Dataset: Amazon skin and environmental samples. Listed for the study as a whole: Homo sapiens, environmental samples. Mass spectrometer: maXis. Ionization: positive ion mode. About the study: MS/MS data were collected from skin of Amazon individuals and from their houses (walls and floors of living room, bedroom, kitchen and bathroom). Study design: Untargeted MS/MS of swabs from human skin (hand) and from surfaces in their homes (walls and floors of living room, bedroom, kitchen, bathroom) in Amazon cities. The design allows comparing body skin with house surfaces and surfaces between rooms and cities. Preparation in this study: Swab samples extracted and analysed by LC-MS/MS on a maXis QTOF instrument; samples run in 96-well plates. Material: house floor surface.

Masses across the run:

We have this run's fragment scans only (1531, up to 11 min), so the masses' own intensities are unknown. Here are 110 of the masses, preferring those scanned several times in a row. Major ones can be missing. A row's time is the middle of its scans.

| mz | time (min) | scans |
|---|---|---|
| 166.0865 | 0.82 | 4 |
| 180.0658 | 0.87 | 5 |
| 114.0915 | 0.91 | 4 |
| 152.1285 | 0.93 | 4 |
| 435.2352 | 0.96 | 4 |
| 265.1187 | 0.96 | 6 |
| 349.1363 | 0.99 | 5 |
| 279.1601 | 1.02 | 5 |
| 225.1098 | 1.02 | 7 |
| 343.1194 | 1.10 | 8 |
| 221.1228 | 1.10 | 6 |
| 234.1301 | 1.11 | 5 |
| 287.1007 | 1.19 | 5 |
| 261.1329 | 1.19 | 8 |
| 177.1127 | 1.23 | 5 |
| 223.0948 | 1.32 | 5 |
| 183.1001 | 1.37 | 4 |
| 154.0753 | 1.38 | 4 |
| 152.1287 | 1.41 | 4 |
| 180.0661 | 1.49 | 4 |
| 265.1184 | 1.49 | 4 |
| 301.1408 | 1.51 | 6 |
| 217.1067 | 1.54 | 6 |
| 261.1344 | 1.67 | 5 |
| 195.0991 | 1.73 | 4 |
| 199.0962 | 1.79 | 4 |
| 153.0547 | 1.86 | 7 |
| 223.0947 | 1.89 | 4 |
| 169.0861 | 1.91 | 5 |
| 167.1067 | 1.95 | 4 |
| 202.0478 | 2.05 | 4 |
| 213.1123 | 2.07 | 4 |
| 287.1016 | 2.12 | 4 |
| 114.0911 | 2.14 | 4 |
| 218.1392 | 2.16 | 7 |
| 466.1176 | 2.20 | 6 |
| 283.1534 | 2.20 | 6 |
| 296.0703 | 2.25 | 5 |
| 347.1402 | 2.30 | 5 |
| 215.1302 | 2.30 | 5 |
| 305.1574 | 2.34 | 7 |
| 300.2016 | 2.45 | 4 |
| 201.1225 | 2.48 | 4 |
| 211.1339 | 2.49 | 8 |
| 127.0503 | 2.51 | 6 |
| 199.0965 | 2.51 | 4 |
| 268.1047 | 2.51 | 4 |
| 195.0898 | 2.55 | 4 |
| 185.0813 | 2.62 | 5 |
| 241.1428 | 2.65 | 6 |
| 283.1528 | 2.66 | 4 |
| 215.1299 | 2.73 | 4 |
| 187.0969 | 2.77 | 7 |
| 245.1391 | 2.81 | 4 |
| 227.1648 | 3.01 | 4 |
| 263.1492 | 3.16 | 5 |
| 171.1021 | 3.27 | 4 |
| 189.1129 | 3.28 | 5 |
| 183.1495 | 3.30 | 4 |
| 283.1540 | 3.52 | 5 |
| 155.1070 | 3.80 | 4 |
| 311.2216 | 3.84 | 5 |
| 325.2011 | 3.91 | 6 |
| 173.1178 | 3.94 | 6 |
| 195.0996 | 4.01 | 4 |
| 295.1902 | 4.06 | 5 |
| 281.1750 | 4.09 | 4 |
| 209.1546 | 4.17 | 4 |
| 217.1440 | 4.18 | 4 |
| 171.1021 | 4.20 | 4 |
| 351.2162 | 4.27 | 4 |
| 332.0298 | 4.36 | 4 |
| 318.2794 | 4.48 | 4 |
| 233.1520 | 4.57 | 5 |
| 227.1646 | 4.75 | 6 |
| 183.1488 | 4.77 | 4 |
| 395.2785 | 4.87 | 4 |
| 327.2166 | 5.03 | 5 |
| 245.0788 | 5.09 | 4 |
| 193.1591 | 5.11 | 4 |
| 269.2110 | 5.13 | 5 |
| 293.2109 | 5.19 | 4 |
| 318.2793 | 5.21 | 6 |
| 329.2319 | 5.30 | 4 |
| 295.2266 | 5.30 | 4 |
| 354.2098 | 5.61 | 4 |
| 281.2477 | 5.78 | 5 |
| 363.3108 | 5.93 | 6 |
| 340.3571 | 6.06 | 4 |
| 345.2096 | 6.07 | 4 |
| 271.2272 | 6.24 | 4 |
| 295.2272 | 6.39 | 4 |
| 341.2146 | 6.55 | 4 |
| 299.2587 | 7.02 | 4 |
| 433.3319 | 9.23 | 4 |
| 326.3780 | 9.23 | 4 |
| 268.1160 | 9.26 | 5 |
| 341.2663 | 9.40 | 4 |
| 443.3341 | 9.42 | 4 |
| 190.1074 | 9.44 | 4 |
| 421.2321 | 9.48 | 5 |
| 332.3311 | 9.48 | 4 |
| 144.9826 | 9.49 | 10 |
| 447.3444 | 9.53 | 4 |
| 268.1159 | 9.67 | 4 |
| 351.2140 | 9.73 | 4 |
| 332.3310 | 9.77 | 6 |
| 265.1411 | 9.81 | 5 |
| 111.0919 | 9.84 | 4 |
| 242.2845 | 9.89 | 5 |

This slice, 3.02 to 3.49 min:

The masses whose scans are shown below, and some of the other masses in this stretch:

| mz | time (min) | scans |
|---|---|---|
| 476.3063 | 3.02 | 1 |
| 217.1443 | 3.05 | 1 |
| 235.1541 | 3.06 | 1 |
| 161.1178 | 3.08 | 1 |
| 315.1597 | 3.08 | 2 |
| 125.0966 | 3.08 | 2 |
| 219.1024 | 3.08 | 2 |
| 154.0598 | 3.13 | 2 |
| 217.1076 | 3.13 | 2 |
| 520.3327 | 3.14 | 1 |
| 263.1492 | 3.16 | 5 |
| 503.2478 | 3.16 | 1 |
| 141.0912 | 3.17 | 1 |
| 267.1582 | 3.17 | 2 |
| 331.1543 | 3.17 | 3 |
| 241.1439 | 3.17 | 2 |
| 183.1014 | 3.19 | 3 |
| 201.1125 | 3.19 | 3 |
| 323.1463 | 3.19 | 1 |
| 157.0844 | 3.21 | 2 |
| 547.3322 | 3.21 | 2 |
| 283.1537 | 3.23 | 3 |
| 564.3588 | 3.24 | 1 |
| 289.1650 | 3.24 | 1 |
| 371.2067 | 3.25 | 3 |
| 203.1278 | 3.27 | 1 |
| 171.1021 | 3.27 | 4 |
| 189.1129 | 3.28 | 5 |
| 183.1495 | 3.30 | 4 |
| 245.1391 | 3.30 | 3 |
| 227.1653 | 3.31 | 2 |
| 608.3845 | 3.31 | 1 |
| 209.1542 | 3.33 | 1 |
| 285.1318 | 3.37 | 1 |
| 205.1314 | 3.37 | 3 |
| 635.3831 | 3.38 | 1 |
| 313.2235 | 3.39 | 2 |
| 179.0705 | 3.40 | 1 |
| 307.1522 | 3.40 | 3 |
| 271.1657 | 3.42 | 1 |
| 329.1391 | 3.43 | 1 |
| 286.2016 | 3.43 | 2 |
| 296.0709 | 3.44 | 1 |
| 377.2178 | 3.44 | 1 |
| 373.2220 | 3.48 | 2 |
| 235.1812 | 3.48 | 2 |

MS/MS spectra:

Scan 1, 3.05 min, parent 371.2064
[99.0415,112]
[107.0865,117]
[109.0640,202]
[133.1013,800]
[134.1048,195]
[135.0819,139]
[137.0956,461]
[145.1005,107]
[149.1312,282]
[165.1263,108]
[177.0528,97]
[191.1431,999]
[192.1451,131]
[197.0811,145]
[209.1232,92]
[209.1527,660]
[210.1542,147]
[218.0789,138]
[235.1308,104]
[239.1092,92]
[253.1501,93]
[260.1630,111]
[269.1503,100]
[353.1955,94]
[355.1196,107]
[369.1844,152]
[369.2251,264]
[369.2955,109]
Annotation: Composition C19H31O7+; not identified further.
Assigned peaks:
107.0865 C8H11+
109.0640 C7H9O+
133.1013 C10H13+
137.0956 C9H13O+
145.1005 C11H13+
191.1431 C13H19O+ (C6H12O6 lost)
197.0811 C10H13O4+ (C9H18O3 lost)
209.1527 C13H21O2+ (C6H10O5 lost)
353.1955 C19H29O6+ (H2O lost)

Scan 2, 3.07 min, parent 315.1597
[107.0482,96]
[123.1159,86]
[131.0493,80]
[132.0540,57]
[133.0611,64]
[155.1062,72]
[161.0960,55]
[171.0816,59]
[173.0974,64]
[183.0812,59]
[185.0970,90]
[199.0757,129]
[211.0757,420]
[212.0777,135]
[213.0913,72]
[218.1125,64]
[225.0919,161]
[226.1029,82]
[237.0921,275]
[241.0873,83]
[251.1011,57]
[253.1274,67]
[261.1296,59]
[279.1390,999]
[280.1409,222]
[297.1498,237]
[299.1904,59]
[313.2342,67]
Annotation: Composition C19H23O4+; not identified further.
Assigned peaks:
107.0482 C7H7O+
123.1159 C9H15+ (C10H8O4 lost)
131.0493 C9H7O+ (C10H16O3 lost)
155.1062 C9H15O2+ (C10H8O2 lost)
161.0960 C11H13O+ (C8H10O3 lost)
183.0812 C13H11O+ (C6H12O3 lost)
185.0970 C13H13O+ (C6H10O3 lost)
199.0757 C13H11O2+ (C6H12O2 lost)
211.0757 C14H11O2+ (C5H12O2 lost)
213.0913 C14H13O2+ (C5H10O2 lost)
225.0919 C15H13O2+ (C4H10O2 lost)
237.0921 C16H13O2+
241.0873 C15H13O3+ (C4H10O lost)
279.1390 C19H19O2+ (2 H2O lost)
297.1498 C19H21O3+ (H2O lost)

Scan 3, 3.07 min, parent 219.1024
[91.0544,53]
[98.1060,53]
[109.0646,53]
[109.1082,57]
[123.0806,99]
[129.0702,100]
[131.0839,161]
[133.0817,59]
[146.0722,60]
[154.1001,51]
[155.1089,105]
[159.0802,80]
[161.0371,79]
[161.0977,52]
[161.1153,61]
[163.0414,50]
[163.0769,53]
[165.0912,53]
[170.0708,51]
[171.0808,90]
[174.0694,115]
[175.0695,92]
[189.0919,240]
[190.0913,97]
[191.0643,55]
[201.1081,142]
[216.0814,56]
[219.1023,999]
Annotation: Best ion formula, uncertain: C13H15O3+.

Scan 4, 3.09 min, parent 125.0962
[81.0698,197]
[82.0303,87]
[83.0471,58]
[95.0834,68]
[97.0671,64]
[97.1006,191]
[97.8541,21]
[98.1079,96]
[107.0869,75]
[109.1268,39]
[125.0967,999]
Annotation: Likely formula C8H12O ([M+H]+, ion C8H13O+).

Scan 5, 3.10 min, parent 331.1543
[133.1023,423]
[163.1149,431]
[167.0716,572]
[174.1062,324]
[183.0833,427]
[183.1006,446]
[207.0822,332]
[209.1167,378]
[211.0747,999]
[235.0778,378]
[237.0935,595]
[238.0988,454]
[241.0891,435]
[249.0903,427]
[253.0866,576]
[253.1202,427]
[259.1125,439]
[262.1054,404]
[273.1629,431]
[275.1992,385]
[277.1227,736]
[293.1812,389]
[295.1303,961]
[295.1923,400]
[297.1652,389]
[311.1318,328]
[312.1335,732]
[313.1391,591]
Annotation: Composition C19H23O5+; not identified further. A better scan would help confirm this.

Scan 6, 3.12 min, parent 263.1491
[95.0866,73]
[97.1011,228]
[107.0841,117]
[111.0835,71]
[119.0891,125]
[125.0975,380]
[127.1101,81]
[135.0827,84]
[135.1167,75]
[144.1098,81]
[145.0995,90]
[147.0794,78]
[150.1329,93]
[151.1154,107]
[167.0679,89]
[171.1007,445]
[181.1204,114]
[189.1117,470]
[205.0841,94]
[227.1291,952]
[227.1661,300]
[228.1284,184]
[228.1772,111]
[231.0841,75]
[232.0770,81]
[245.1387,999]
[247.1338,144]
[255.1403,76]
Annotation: Likely formula C12H22O6 ([M+H]+, ion C12H23O6+).
Assigned peaks:
97.1011 C7H13+ (C5H10O6 lost)
135.1167 C10H15+
147.0794 C10H11O+
171.1007 C9H15O3+ (C3H8O3 lost)
189.1117 C9H17O4+ (C3H6O2 lost)
227.1291 C12H19O4+ (2 H2O lost)
245.1387 C12H21O5+ (H2O lost)

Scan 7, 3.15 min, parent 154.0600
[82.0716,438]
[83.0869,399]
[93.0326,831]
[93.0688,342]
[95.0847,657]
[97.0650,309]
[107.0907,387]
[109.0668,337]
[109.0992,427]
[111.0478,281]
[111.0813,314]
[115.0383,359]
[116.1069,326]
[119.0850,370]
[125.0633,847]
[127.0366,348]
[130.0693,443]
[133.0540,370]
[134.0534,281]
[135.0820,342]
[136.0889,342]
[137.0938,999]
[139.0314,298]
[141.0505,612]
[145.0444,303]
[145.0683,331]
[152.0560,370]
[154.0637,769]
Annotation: Neutral losses: HF to 134.0534. Small ions: 115.0383 C5H7O3+.

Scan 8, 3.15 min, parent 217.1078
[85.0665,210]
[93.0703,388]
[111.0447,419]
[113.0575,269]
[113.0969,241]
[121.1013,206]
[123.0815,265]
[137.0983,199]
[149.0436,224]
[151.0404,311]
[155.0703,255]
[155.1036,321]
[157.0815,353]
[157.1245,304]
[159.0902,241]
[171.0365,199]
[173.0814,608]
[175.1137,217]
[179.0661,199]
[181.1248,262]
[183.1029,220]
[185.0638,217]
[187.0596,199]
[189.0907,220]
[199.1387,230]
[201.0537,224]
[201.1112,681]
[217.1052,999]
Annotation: Small ions: 113.0969 C7H13O+, 111.0447 C6H7O2+, 93.0703 C7H9+. Tentative formulas, best first: C10H17O5+ 0.29.

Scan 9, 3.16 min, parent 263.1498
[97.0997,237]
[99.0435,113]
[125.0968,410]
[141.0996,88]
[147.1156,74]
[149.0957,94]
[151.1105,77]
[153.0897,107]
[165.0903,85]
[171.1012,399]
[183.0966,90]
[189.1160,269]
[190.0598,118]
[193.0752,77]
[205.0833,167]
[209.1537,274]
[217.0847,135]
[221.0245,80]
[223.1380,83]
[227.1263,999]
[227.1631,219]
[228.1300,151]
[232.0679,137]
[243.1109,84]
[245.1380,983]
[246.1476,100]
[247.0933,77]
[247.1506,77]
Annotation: Tentatively the lipid MG 9:1;O2 (C12H22O6, [M+H]+). A better scan would help confirm this.
Assigned peaks:
99.0435 C5H7O2+ (C7H16O4 lost)
125.0968 C8H13O+ (C4H10O5 lost)
149.0957 C10H13O+
165.0903 C10H13O2+
171.1012 C9H15O3+ (C3H8O3 lost)
227.1263 C12H19O4+ (2 H2O lost)
245.1380 C12H21O5+ (H2O lost)

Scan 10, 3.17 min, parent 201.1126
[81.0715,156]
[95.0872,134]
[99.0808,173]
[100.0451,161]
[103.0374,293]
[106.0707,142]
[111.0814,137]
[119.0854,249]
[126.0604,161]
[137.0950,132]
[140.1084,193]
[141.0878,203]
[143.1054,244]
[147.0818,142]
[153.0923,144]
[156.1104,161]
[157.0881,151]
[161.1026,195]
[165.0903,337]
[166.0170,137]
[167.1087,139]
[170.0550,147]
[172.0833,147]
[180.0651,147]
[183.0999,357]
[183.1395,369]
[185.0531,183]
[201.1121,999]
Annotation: Composition C10H17O4+; not identified further. A better scan would help confirm this. Some main peaks are unassigned, so the spectrum may be mixed.

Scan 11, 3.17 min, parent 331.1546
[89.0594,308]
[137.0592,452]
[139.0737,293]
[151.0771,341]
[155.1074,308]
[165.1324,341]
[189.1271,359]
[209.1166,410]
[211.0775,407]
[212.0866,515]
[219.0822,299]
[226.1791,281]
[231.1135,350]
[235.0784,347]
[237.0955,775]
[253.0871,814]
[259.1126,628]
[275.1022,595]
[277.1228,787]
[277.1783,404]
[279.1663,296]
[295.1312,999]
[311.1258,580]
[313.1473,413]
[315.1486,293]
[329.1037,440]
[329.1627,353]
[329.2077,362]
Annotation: Likely formula C19H22O5 ([M+H]+, ion C19H23O5+).

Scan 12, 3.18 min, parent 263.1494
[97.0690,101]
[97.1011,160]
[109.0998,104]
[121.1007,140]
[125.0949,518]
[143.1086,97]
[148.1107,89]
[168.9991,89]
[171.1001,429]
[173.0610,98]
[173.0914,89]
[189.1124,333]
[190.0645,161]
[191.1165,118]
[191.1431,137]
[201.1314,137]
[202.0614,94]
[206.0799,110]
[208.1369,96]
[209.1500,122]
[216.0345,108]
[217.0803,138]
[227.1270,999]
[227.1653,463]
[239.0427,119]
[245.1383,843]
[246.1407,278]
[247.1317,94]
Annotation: Likely the lipid MG 9:1;O2 (C12H22O6, [M+H]+).

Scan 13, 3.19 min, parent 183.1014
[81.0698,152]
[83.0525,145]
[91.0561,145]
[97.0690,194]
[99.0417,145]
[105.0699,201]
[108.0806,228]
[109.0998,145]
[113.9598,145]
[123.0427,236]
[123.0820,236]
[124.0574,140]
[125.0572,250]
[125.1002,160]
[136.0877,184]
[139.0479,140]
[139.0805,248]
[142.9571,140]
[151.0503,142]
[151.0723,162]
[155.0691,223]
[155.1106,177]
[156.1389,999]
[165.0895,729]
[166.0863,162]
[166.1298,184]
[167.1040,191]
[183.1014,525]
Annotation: Composition C10H15O3+; not identified further. Some main peaks are unassigned, so the spectrum may be mixed.

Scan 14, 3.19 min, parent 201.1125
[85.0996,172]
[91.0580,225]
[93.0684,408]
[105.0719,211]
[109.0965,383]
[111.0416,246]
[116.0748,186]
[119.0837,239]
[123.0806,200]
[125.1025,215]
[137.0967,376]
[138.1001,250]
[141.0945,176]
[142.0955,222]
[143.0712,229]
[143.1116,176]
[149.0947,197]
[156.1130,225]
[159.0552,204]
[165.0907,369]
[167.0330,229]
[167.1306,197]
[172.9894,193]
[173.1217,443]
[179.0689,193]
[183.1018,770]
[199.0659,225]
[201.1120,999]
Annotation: Composition C10H17O4+; not identified further. Some main peaks are unassigned, so the spectrum may be mixed.

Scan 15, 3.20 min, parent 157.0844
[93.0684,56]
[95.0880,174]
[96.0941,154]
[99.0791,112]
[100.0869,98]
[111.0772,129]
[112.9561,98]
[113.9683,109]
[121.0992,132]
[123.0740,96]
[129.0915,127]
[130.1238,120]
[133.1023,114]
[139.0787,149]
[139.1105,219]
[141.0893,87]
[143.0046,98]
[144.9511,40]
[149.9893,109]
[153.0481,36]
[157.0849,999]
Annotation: Neutral losses: CH2O2 + H2O to 93.0684.

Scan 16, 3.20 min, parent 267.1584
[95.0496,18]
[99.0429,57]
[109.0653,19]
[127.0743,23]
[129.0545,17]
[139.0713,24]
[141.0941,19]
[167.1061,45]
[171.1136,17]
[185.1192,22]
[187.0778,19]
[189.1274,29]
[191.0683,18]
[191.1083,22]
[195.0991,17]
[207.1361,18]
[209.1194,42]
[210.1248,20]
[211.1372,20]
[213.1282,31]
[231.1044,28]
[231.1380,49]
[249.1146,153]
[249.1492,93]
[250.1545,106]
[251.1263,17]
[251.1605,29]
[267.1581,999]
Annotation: Composition C15H23O4+; not identified further. A better scan would help confirm this.

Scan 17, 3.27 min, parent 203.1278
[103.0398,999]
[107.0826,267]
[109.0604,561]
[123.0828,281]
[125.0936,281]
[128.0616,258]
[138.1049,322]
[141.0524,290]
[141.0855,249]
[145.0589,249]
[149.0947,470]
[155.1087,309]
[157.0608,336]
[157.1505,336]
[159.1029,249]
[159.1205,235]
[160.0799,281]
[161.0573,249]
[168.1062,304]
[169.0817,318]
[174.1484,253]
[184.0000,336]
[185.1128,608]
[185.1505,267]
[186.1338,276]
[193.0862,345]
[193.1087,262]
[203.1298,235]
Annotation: Best ion formula, uncertain: C10H19O4+. Some main peaks are unassigned, so the spectrum may be mixed.

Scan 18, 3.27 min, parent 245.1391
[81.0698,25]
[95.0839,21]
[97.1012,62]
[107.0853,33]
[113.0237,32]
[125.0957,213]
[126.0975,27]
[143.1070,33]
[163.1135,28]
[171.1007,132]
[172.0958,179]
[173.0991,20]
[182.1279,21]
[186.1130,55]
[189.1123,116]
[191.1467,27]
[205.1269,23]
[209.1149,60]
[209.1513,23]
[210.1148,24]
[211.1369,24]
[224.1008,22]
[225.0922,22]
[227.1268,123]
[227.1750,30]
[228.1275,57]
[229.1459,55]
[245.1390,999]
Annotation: Composition C12H21O5+; not identified further.
Assigned peaks:
81.0698 C6H9+ (C6H12O5 lost)
97.1012 C7H13+ (C5H8O5 lost)
107.0853 C8H11+ (C4H10O5 lost)
113.0237 C5H5O3+ (C7H16O2 lost)
125.0957 C8H13O+ (C4H8O4 lost)
143.1070 C8H15O2+ (C4H6O3 lost)
171.1007 C9H15O3+ (C3H6O2 lost)
189.1123 C9H17O4+ (C3H4O lost)
227.1268 C12H19O4+ (H2O lost)
245.1390 C12H21O5+ (precursor)

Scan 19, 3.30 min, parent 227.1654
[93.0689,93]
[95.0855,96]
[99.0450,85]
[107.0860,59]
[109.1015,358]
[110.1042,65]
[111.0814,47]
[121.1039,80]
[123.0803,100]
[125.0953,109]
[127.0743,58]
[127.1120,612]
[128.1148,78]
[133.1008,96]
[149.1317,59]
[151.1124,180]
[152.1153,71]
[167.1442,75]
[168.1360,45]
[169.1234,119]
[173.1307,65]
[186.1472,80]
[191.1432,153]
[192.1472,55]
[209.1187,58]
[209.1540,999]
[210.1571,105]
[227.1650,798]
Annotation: Composition C13H23O3+; not identified further.
Assigned peaks:
93.0689 C7H9+ (C6H14O3 lost)
95.0855 C7H11+ (C6H12O3 lost)
99.0450 C5H7O2+ (C8H16O lost)
107.0860 C8H11+ (C5H12O3 lost)
109.1015 C8H13+ (C5H10O3 lost)
111.0814 C7H11O+ (C6H12O2 lost)
123.0803 C8H11O+ (C5H12O2 lost)
125.0953 C8H13O+ (C5H10O2 lost)
127.0743 C7H11O2+ (C6H12O lost)
127.1120 C8H15O+ (C5H8O2 lost)
133.1008 C10H13+
149.1317 C11H17+ (C2H6O3 lost)
151.1124 C10H15O+ (C3H8O2 lost)
167.1442 C11H19O+ (C2H4O2 lost)
169.1234 C10H17O2+ (C3H6O lost)
191.1432 C13H19O+ (2 H2O lost)
209.1540 C13H21O2+ (H2O lost)
227.1650 C13H23O3+ (precursor)

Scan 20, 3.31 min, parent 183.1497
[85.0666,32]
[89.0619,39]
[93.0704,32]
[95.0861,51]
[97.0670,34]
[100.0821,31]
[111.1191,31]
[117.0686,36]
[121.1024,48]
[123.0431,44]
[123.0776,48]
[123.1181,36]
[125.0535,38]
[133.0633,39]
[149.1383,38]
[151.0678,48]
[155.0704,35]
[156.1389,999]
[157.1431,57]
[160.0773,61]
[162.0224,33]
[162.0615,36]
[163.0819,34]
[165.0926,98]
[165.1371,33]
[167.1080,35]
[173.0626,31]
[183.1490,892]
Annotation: Likely formula C10H18N2O ([M+H]+, ion C10H19N2O+).
Assigned peaks:
95.0861 C7H11+ (C3H8N2O lost)
156.1389 C9H18NO+ (HCN lost)
183.1490 C10H19N2O+ (precursor)

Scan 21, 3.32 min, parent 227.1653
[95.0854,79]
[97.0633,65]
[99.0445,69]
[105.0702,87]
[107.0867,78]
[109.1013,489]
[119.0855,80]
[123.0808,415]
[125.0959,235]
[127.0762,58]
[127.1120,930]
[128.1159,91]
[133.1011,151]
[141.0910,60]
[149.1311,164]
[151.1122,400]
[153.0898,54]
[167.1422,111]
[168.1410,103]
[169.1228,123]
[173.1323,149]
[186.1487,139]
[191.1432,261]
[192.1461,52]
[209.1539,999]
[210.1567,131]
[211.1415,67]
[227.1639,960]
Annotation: Composition C13H23O3+; not identified further.
Assigned peaks:
95.0854 C7H11+ (C6H12O3 lost)
99.0445 C5H7O2+ (C8H16O lost)
105.0702 C8H9+
109.1013 C8H13+ (C5H10O3 lost)
119.0855 C9H11+
123.0808 C8H11O+ (C5H12O2 lost)
125.0959 C8H13O+ (C5H10O2 lost)
127.0762 C7H11O2+ (C6H12O lost)
127.1120 C8H15O+ (C5H8O2 lost)
133.1011 C10H13+
141.0910 C8H13O2+ (C5H10O lost)
151.1122 C10H15O+ (C3H8O2 lost)
167.1422 C11H19O+ (C2H4O2 lost)
169.1228 C10H17O2+ (C3H6O lost)
173.1323 C13H17+ (3 H2O lost)
191.1432 C13H19O+ (2 H2O lost)
209.1539 C13H21O2+ (H2O lost)
227.1639 C13H23O3+ (precursor)

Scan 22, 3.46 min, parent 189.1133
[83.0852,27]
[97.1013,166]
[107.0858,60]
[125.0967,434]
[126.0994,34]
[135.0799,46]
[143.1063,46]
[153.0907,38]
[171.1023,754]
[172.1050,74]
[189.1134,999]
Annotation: Neutral formula C9H16O4 ([M+H]+); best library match Azelaic acid, SMILES O=C(O)CCCCCCCC(=O)O. Isomers are not excluded. Class: Fatty Acyls.
Assigned peaks:
83.0852 C6H11+ (C3H6O4 lost)
97.1013 C7H13+ (C2H4O4 lost)
107.0858 C8H11+
125.0967 C8H13O+ (CH2O2 + H2O lost)
135.0799 C9H11O+ (3 H2O lost)
143.1063 C8H15O2+ (CH2O2 lost)
153.0907 C9H13O2+ (2 H2O lost)
171.1023 C9H15O3+ (H2O lost)
189.1134 C9H17O4+ (precursor)

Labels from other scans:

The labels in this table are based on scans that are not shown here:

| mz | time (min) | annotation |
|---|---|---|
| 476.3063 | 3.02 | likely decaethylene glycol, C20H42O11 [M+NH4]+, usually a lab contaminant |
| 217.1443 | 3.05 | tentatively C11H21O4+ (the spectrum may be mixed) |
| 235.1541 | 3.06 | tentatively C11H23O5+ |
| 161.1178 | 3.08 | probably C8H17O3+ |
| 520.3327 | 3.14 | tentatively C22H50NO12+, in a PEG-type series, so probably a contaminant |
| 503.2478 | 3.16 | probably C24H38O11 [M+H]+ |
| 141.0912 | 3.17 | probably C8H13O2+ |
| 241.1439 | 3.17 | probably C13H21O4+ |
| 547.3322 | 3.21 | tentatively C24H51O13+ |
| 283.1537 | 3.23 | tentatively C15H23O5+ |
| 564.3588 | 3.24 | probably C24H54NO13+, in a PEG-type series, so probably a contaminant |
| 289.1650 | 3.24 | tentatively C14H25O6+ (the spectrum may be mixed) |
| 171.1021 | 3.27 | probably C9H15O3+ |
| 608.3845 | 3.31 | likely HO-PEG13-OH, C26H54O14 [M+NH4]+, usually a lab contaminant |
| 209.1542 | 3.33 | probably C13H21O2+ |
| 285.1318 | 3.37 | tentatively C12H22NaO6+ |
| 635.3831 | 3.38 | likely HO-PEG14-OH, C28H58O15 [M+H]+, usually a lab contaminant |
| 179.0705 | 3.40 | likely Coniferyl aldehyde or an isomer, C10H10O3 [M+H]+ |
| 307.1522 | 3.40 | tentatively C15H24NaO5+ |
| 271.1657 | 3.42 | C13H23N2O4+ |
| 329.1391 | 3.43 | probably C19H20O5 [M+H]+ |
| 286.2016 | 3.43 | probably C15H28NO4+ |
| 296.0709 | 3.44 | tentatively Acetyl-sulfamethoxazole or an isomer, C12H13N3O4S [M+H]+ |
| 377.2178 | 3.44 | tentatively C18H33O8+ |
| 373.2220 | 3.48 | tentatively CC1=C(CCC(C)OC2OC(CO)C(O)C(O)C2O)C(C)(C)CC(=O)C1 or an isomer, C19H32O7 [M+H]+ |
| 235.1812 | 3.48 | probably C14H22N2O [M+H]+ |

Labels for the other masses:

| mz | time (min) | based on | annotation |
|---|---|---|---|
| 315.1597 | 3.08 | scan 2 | C19H23O4+ |
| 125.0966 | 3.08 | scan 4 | probably C8H12O [M+H]+ |
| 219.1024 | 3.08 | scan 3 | tentatively C13H15O3+ |
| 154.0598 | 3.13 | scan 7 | unassigned |
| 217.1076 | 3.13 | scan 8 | unassigned |
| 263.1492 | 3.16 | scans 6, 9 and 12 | likely MG 9:1;O2, C12H22O6 [M+H]+ |
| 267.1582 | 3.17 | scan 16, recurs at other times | probably C15H23O4+ (perhaps background, or a peak's tail) |
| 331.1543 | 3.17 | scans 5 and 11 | probably C19H22O5 [M+H]+ |
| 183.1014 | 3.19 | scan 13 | probably C10H15O3+ (the spectrum may be mixed) |
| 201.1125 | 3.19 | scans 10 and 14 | probably C10H17O4+ (the spectrum may be mixed) |
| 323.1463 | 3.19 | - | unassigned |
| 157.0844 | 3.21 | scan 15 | unassigned |
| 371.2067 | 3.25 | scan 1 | C19H31O7+ |
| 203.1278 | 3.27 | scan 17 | tentatively C10H19O4+ (the spectrum may be mixed) |
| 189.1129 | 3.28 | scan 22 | putatively Azelaic acid, C9H16O4 [M+H]+ |
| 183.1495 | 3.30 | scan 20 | probably C10H18N2O [M+H]+ |
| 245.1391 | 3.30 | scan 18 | C12H21O5+ |
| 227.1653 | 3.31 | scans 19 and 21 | C13H23O3+ |
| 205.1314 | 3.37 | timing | probably [M+Na]+ of the molecule that gives 183.1495 (C10H18N2O) |
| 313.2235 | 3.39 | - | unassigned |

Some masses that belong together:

- At 3.30 min, 2 masses probably come from one molecule, C10H18N2O: 183.1495 [M+H]+ and 205.1314 [M+Na]+.